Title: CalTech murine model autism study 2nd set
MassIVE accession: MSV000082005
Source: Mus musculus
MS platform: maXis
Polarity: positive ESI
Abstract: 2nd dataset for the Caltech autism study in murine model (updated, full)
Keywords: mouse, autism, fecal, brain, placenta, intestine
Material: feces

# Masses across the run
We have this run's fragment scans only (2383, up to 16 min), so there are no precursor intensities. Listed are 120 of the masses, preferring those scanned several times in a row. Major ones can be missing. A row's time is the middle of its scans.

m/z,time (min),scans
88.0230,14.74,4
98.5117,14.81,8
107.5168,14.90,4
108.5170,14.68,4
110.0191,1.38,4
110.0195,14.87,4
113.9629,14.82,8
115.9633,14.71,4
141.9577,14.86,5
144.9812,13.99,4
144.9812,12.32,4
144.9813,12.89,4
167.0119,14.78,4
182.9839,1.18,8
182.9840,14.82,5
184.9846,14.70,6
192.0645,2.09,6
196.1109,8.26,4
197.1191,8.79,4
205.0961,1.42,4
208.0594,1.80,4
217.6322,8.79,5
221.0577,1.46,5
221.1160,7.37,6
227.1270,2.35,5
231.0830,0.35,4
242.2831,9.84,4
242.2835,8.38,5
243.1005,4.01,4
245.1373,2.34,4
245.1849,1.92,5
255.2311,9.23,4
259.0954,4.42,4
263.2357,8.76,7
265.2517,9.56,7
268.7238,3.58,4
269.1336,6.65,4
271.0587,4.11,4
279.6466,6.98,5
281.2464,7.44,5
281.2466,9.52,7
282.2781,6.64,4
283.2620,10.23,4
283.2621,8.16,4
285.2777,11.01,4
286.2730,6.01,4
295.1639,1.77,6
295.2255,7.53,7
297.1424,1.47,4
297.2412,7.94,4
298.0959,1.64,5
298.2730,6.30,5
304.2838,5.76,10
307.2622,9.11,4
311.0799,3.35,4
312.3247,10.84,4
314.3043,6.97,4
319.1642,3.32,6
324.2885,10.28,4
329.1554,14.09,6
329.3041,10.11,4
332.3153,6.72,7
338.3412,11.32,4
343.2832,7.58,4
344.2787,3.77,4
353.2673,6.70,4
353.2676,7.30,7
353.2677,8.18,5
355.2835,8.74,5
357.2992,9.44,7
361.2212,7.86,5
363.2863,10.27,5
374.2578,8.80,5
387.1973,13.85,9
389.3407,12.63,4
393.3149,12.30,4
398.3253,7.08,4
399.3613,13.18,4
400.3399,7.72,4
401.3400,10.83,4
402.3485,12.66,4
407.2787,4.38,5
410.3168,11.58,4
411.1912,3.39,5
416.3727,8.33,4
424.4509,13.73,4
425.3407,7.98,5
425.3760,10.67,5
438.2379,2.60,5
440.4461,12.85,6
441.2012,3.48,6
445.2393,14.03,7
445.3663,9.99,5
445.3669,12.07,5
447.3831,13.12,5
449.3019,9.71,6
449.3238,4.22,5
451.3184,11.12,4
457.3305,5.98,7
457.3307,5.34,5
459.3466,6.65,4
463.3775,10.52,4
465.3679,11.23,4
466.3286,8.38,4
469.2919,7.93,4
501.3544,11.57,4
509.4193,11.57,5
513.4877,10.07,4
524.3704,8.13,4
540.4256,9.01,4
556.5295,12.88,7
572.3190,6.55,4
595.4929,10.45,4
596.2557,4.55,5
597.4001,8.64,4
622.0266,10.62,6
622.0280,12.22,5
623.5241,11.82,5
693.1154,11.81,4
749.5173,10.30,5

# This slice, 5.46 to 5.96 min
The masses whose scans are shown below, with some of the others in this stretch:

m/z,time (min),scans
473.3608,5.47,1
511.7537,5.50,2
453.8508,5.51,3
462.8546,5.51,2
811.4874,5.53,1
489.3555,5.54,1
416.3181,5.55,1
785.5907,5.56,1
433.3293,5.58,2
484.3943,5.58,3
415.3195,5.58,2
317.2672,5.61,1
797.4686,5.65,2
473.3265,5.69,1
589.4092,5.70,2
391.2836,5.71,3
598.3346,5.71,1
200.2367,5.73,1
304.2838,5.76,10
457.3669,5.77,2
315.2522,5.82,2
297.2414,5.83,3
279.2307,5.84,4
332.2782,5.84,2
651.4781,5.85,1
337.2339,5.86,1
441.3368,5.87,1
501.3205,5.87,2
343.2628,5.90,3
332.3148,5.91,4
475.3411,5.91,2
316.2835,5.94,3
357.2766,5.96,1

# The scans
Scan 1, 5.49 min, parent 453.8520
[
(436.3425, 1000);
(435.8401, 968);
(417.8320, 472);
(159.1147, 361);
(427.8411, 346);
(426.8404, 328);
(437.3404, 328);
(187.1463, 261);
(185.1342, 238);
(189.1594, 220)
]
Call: Losses from the precursor: H2O to 435.8401, HCN to 426.8404, 2 H2O to 417.8320.

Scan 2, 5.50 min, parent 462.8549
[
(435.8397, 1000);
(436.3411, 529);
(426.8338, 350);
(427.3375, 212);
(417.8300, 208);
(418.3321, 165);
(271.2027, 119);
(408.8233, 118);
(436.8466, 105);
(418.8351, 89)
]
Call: Losses from the precursor: 2 H2O to 426.8338, 3 H2O to 408.8233.

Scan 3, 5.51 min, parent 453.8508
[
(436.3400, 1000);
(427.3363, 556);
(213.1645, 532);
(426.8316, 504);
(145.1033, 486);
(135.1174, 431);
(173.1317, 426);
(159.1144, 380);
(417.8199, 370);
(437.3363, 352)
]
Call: By mass alone: 173.1317 C13H17+.

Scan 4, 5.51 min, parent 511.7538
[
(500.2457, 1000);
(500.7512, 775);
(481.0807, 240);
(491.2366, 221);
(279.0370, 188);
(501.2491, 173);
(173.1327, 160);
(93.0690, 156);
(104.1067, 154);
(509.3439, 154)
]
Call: By mass alone: 173.1327 C13H17+, 104.1067 C5H14NO+, 93.0690 C7H9+. Often a marker: 104.1067 (choline); isomers are possible.

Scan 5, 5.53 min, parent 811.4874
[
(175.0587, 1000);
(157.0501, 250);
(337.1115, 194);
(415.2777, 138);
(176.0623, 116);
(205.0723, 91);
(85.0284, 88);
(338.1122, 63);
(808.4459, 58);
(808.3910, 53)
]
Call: Ion formula probably C43H71O14+. A better scan would help confirm this.
Assigned peaks:
337.1115 C13H21O10+
175.0587 C7H11O5+
85.0284 C4H5O2+

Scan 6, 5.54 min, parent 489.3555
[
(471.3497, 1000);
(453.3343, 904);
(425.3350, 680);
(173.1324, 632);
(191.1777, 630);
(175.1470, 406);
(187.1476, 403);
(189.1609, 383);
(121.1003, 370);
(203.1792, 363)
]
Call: Ion C30H49O5+, likely [M+H]+ of C30H48O5; structure open.

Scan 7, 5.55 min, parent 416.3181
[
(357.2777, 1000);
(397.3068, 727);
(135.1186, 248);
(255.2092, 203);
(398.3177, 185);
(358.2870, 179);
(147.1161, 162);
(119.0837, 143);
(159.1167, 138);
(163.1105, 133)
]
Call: By mass alone: 159.1167 C12H15+, 147.1161 C11H15+.

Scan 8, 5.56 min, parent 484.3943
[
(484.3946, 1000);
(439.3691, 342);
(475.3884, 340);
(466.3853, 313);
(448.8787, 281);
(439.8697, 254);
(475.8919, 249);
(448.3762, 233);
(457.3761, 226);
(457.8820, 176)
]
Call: No annotation.

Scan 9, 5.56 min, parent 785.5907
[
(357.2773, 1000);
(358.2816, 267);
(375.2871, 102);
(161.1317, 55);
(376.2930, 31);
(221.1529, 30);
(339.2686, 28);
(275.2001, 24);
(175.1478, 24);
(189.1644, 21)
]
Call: Ion formula C48H81O8+; adduct and structure open. Class: Steroids and steroid derivatives.
Assigned peaks:
375.2871 C24H39O3+
357.2773 C24H37O2+
161.1317 C12H17+

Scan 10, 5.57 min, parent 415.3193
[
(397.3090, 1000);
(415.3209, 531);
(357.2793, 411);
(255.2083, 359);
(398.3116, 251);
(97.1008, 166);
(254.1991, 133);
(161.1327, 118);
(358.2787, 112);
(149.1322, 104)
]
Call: Ion formula C27H43O3+; adduct and structure open. Class: Steroids and steroid derivatives.
Assigned peaks:
415.3209 precursor
397.3090 C27H41O2+ (loss of H2O)
357.2793 C24H37O2+ (loss of C3H6O)
255.2083 C19H27+
161.1327 C12H17+
149.1322 C11H17+
97.1008 C7H13+

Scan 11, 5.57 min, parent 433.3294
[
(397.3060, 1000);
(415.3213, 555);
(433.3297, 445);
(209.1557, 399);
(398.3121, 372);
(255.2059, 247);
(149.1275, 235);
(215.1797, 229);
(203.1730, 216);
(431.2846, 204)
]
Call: Ion formula C27H45O4+; adduct and structure open. Some main peaks are unassigned, so the spectrum may be mixed.

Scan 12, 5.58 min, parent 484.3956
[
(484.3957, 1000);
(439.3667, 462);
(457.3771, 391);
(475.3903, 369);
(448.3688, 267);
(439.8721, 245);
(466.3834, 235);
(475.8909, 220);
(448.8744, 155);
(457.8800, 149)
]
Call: Losses from the precursor: H2O to 466.3834.

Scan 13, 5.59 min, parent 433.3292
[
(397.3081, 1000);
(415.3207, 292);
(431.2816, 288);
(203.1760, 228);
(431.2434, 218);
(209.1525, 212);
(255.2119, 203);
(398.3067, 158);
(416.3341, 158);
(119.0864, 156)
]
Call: Ion C27H45O4+, likely [M+H]+ of C27H44O4; structure open.
Possible structures for C27H44O4 [M+H]+ (probability):
3beta,7alpha-Dihydroxy-5-cholestenoate, CC(CCCC(C)C1CCC2C3C(O)C=C4CC(O)CCC4(C)C3CCC12C)C(=O)O 29%
CC(C)CCCC(C)C1CCC2C3=CC(O)C45CC(O)CCC4(C)C3(CCC21C)OO5 6%
something else 65%
Assigned peaks:
415.3207 C27H43O3+ (loss of H2O)
397.3081 C27H41O2+ (loss of 2 H2O)
209.1525 C13H21O2+

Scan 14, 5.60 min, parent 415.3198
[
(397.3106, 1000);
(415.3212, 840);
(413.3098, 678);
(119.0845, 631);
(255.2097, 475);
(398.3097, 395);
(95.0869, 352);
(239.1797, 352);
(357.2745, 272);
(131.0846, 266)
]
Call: Appears at about the same time as scan 13, and the two masses fit one molecule, C27H44O4, as [M+H]+ there and [M+H-H2O]+ here. So this ion is probably C27H43O3+.

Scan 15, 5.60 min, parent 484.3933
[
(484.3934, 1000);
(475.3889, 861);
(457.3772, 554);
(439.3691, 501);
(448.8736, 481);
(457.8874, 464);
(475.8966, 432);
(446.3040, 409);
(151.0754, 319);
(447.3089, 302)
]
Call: Losses from the precursor: CH3NO to 439.3691. By mass alone: 151.0754 C9H11O2+.

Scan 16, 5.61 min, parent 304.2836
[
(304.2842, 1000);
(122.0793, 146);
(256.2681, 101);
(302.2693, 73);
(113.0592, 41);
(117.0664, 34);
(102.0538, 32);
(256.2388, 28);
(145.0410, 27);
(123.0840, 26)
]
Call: Ion formula probably C17H38NO3+.

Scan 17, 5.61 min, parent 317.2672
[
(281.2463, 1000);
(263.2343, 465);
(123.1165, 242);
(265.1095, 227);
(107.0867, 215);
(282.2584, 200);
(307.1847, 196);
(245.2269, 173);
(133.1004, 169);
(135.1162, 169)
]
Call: Ion formula C18H37O4+; adduct and structure open. Some main peaks are unassigned, so the spectrum may be mixed.

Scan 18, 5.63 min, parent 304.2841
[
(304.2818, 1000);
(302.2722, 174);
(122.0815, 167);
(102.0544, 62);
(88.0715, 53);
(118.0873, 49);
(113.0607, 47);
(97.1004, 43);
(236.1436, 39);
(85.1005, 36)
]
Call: Ion formula probably C17H38NO3+.

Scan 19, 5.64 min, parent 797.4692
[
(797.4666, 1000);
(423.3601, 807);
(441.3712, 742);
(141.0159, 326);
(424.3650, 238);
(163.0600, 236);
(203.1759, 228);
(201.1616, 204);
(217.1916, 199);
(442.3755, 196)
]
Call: [M+H]+ of C42H68O14; a weak lead is Soyasaponin III, CC1(C)CC(O)C2(C)CCC3(C)C(=CCC4C5(C)CCC(OC6OC(C(=O)O)C(O)C(O)C6OC6OC(CO)C(O)C(O)C6O)C(C)(CO)C5CCC43C)C2C1 or something close to it.
Assigned peaks:
797.4666 precursor
441.3712 C30H49O2+
423.3601 C30H47O+
201.1616 C15H21+
163.0600 C6H11O5+

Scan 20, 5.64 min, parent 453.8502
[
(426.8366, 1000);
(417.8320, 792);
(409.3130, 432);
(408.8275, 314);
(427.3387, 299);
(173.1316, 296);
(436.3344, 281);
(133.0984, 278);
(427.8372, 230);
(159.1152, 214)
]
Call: Losses from the precursor: HCN to 426.8366, CH3NO to 408.8275. By mass alone: 173.1316 C13H17+.

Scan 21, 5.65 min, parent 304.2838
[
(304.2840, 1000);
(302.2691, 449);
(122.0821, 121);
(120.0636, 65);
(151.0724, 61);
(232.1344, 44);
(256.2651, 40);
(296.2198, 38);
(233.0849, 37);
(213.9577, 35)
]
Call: Ion formula probably C17H38NO3+.

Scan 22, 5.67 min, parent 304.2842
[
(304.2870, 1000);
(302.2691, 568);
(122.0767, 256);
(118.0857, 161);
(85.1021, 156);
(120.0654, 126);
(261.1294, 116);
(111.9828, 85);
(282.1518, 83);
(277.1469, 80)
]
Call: By mass alone: 120.0654 C4H10NO3+, 118.0857 C5H12NO2+.

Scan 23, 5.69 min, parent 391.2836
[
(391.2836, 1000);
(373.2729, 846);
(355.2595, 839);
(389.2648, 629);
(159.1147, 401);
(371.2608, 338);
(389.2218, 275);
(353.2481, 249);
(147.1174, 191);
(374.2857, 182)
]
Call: Ion formula C24H39O4+; adduct and structure open.

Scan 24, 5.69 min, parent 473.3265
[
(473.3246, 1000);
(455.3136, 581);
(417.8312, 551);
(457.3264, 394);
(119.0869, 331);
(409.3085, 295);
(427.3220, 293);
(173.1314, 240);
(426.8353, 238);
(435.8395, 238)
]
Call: Ion formula probably C29H45O5+.

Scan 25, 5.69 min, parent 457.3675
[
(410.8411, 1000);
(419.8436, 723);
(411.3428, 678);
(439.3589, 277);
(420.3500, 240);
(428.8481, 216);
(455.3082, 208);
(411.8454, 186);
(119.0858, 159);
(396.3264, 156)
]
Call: Ion formula probably C30H49O3+. A better scan would help confirm this. Some main peaks are unassigned, so the spectrum may be mixed.

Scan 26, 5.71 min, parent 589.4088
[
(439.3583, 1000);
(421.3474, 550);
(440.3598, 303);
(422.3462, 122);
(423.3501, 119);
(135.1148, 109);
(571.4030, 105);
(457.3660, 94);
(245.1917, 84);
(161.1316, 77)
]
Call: Ion formula C35H57O7+; adduct and structure open. A better scan would help confirm this.

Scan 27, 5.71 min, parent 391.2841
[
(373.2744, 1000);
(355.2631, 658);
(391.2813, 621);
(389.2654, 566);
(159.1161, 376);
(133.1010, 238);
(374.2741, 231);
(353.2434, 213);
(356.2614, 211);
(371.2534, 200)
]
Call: Ion formula C24H39O4+; adduct and structure open. A better scan would help confirm this.

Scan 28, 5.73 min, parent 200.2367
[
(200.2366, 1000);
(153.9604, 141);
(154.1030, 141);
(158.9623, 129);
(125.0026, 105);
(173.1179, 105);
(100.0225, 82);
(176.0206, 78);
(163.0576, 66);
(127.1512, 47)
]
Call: Ion formula probably C13H30N+.

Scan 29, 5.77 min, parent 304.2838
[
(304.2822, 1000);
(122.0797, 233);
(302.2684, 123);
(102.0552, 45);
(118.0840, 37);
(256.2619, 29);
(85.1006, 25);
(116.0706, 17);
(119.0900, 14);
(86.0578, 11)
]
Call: Ion C17H38NO3+, likely [M+H]+ of C17H37NO3; structure open.
Possible structures for C17H37NO3 [M+H]+ (probability):
N,N-bis(2-hydroxyethyl)tridecan-1-amine oxide, CCCCCCCCCCCCC[N+]([O-])(CCO)CCO 30%
something else 70%
Assigned peaks:
304.2822 precursor
256.2619 C16H34NO+ (loss of CH4O2)
122.0797 C4H12NO3+
116.0706 C5H10NO2+
102.0552 C4H8NO2+
85.1006 C6H13+

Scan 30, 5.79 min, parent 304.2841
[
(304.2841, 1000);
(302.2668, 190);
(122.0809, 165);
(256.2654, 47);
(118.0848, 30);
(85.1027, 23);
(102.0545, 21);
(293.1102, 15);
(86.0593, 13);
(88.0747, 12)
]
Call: Ion formula probably C17H38NO3+.

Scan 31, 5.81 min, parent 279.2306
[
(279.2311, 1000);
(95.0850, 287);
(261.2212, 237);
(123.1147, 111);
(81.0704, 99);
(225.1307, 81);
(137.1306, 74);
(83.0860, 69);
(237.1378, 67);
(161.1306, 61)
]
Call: Ion formula C18H31O2+; adduct and structure open.

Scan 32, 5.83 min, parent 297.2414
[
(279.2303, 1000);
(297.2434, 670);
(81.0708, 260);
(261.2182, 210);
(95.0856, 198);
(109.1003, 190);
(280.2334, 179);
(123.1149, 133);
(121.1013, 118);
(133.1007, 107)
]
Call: Ranked ion formulas (unconfirmed): C18H33O3+ 0.93. The first would be C18H32O3 as [M+H]+. If C18H33O3+: fragment formulas: 279.2303 C18H31O2+, 133.1007 C10H13+, 121.1013 C9H13+, 109.1003 C8H13+, 95.0856 C7H11+. Losses from the precursor: H2O to 279.2303.

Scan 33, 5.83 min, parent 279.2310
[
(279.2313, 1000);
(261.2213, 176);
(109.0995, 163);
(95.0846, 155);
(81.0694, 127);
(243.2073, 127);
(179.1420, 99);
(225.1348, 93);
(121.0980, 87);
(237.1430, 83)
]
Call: Ion formula C18H31O2+; adduct and structure open.

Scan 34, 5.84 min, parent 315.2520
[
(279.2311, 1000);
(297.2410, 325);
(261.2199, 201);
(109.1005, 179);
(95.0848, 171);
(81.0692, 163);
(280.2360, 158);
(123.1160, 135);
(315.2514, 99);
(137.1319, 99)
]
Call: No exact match. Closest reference: FA 18:2;O ([M+H]+ 297.2424), shifted by +18.0106 (+H2O). Ion formula C18H35O4+. The formula is firmer than the structure.
Assigned peaks:
315.2514 precursor
297.2410 C18H33O3+ (loss of H2O)
279.2311 C18H31O2+ (loss of 2 H2O)
261.2199 C18H29O+ (loss of 3 H2O)
137.1319 C10H17+
123.1160 C9H15+
109.1005 C8H13+
95.0848 C7H11+
81.0692 C6H9+

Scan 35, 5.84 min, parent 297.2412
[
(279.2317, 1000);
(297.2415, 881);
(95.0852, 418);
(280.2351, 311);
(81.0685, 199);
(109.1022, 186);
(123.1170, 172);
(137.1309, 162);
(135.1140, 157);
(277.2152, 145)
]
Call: Ion formula C18H33O3+; adduct and structure open. A better scan would help confirm this.
Assigned peaks:
297.2415 precursor
279.2317 C18H31O2+ (loss of H2O)
137.1309 C10H17+
123.1170 C9H15+
95.0852 C7H11+
81.0685 C6H9+

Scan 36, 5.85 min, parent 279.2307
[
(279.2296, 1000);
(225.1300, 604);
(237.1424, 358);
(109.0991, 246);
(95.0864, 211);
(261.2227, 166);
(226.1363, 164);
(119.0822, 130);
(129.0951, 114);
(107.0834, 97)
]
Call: Ion formula probably C18H31O2+. A better scan would help confirm this. Some main peaks are unassigned, so the spectrum may be mixed.

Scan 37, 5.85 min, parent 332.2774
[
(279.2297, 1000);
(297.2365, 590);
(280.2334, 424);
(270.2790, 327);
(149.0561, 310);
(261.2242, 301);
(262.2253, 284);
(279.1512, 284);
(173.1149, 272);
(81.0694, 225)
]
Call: Ion formula C18H38NO4+; adduct and structure open. A better scan would help confirm this.

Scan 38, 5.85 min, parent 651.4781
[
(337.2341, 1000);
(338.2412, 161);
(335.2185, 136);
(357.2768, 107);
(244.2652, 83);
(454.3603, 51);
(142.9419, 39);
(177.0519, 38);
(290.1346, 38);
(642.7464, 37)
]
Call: Ion C36H68NaO8+, likely [2M+Na]+ of C18H34O4; structure open. This ion alone may not settle the call.

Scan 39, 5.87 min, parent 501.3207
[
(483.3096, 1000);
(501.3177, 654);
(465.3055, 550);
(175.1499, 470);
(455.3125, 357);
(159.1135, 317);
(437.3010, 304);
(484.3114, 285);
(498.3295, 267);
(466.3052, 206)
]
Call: Ion formula C30H45O6+; adduct and structure open.

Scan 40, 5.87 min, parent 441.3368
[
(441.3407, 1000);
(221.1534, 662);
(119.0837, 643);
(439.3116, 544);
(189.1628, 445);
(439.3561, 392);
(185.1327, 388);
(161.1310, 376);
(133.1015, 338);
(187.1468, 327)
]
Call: By mass alone: 161.1310 C12H17+, 133.1015 C10H13+.

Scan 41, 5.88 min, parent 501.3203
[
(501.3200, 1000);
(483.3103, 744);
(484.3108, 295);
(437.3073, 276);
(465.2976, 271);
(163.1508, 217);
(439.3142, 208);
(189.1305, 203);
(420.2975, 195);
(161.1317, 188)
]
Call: Ion formula C30H45O6+; adduct and structure open.

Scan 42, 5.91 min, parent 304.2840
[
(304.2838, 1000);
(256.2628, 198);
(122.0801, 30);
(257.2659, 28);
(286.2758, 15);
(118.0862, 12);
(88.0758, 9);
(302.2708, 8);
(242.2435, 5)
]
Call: [M+H]+ of C17H37NO3; a weak lead is N,N-bis(2-hydroxyethyl)tridecan-1-amine oxide, CCCCCCCCCCCCC[N+]([O-])(CCO)CCO or something close to it. Class: Organonitrogen compounds.
Possible structures for C17H37NO3 [M+H]+ (probability):
N,N-bis(2-hydroxyethyl)tridecan-1-amine oxide, CCCCCCCCCCCCC[N+]([O-])(CCO)CCO 40%
something else 60%
Assigned peaks:
304.2838 precursor
256.2628 C16H34NO+ (loss of CH4O2)
122.0801 C4H12NO3+
118.0862 C5H12NO2+
88.0758 C4H10NO+

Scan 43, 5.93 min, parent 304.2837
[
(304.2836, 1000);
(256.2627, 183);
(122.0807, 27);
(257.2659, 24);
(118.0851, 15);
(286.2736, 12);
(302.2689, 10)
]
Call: [M+H]+ of C17H37NO3; a weak lead is N,N-bis(2-hydroxyethyl)tridecan-1-amine oxide, CCCCCCCCCCCCC[N+]([O-])(CCO)CCO or something close to it.
Possible structures for C17H37NO3 [M+H]+ (probability):
N,N-bis(2-hydroxyethyl)tridecan-1-amine oxide, CCCCCCCCCCCCC[N+]([O-])(CCO)CCO 40%
something else 60%
Assigned peaks:
304.2836 precursor
286.2736 C17H36NO2+ (loss of H2O)
256.2627 C16H34NO+ (loss of CH4O2)
122.0807 C4H12NO3+
118.0851 C5H12NO2+

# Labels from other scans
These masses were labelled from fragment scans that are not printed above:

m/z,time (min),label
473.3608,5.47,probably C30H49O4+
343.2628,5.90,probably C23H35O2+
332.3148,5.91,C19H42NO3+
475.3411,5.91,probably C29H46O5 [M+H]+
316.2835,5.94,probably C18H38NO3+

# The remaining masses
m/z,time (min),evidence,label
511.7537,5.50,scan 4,unassigned
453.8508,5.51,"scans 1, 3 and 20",unassigned
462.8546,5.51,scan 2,unassigned
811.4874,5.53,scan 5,tentatively C43H71O14+
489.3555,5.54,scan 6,probably C30H48O5 [M+H]+
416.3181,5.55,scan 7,unassigned
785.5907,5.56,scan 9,C48H81O8+
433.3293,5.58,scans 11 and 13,probably C27H44O4 [M+H]+
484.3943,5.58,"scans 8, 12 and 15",unassigned
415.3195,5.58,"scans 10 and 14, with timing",probably [M+H-H2O]+ of the molecule that gives 433.3293 (C27H44O4)
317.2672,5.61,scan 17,probably C18H37O4+ (the spectrum may be mixed)
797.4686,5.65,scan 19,"tentatively Soyasaponin III or an isomer, C42H68O14 [M+H]+"
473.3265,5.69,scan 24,tentatively C29H45O5+
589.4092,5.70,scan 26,probably C35H57O7+
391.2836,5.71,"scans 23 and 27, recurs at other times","probably C24H39O4+ (perhaps background, or a peak's tail)"
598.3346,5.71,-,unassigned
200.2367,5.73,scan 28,tentatively C13H30N+
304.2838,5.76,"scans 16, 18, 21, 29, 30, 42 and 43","tentatively N,N-bis(2-hydroxyethyl)tridecan-1-amine oxide or an isomer, C17H37NO3 [M+H]+, usually a lab contaminant"
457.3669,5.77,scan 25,tentatively C30H49O3+ (the spectrum may be mixed)
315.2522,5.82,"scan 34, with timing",probably [M+H]+ of the molecule that gives 651.4781 (C18H34O4)
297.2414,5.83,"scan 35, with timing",probably [M+H-H2O]+ of the molecule that gives 651.4781 (C18H34O4)
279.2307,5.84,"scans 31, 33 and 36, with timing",probably [M+H-2H2O]+ of the molecule that gives 651.4781 (C18H34O4)
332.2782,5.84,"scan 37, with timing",probably [M+NH4]+ of the molecule that gives 651.4781 (C18H34O4)
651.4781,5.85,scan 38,probably C18H34O4 [2M+Na]+
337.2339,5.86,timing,probably [M+Na]+ of the molecule that gives 651.4781 (C18H34O4)
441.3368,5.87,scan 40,unassigned
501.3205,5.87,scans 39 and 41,probably C30H45O6+
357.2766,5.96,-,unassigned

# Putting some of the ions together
- At 5.58 min, 2 masses probably come from one molecule, C27H44O4: 433.3293 [M+H]+ and 415.3195 [M+H-H2O]+.
- At 5.85 min, 6 masses probably come from one molecule, C18H34O4: 651.4781 [2M+Na]+, 315.2522 [M+H]+, 337.2339 [M+Na]+, 332.2782 [M+NH4]+, 297.2414 [M+H-H2O]+ and 279.2307 [M+H-2H2O]+.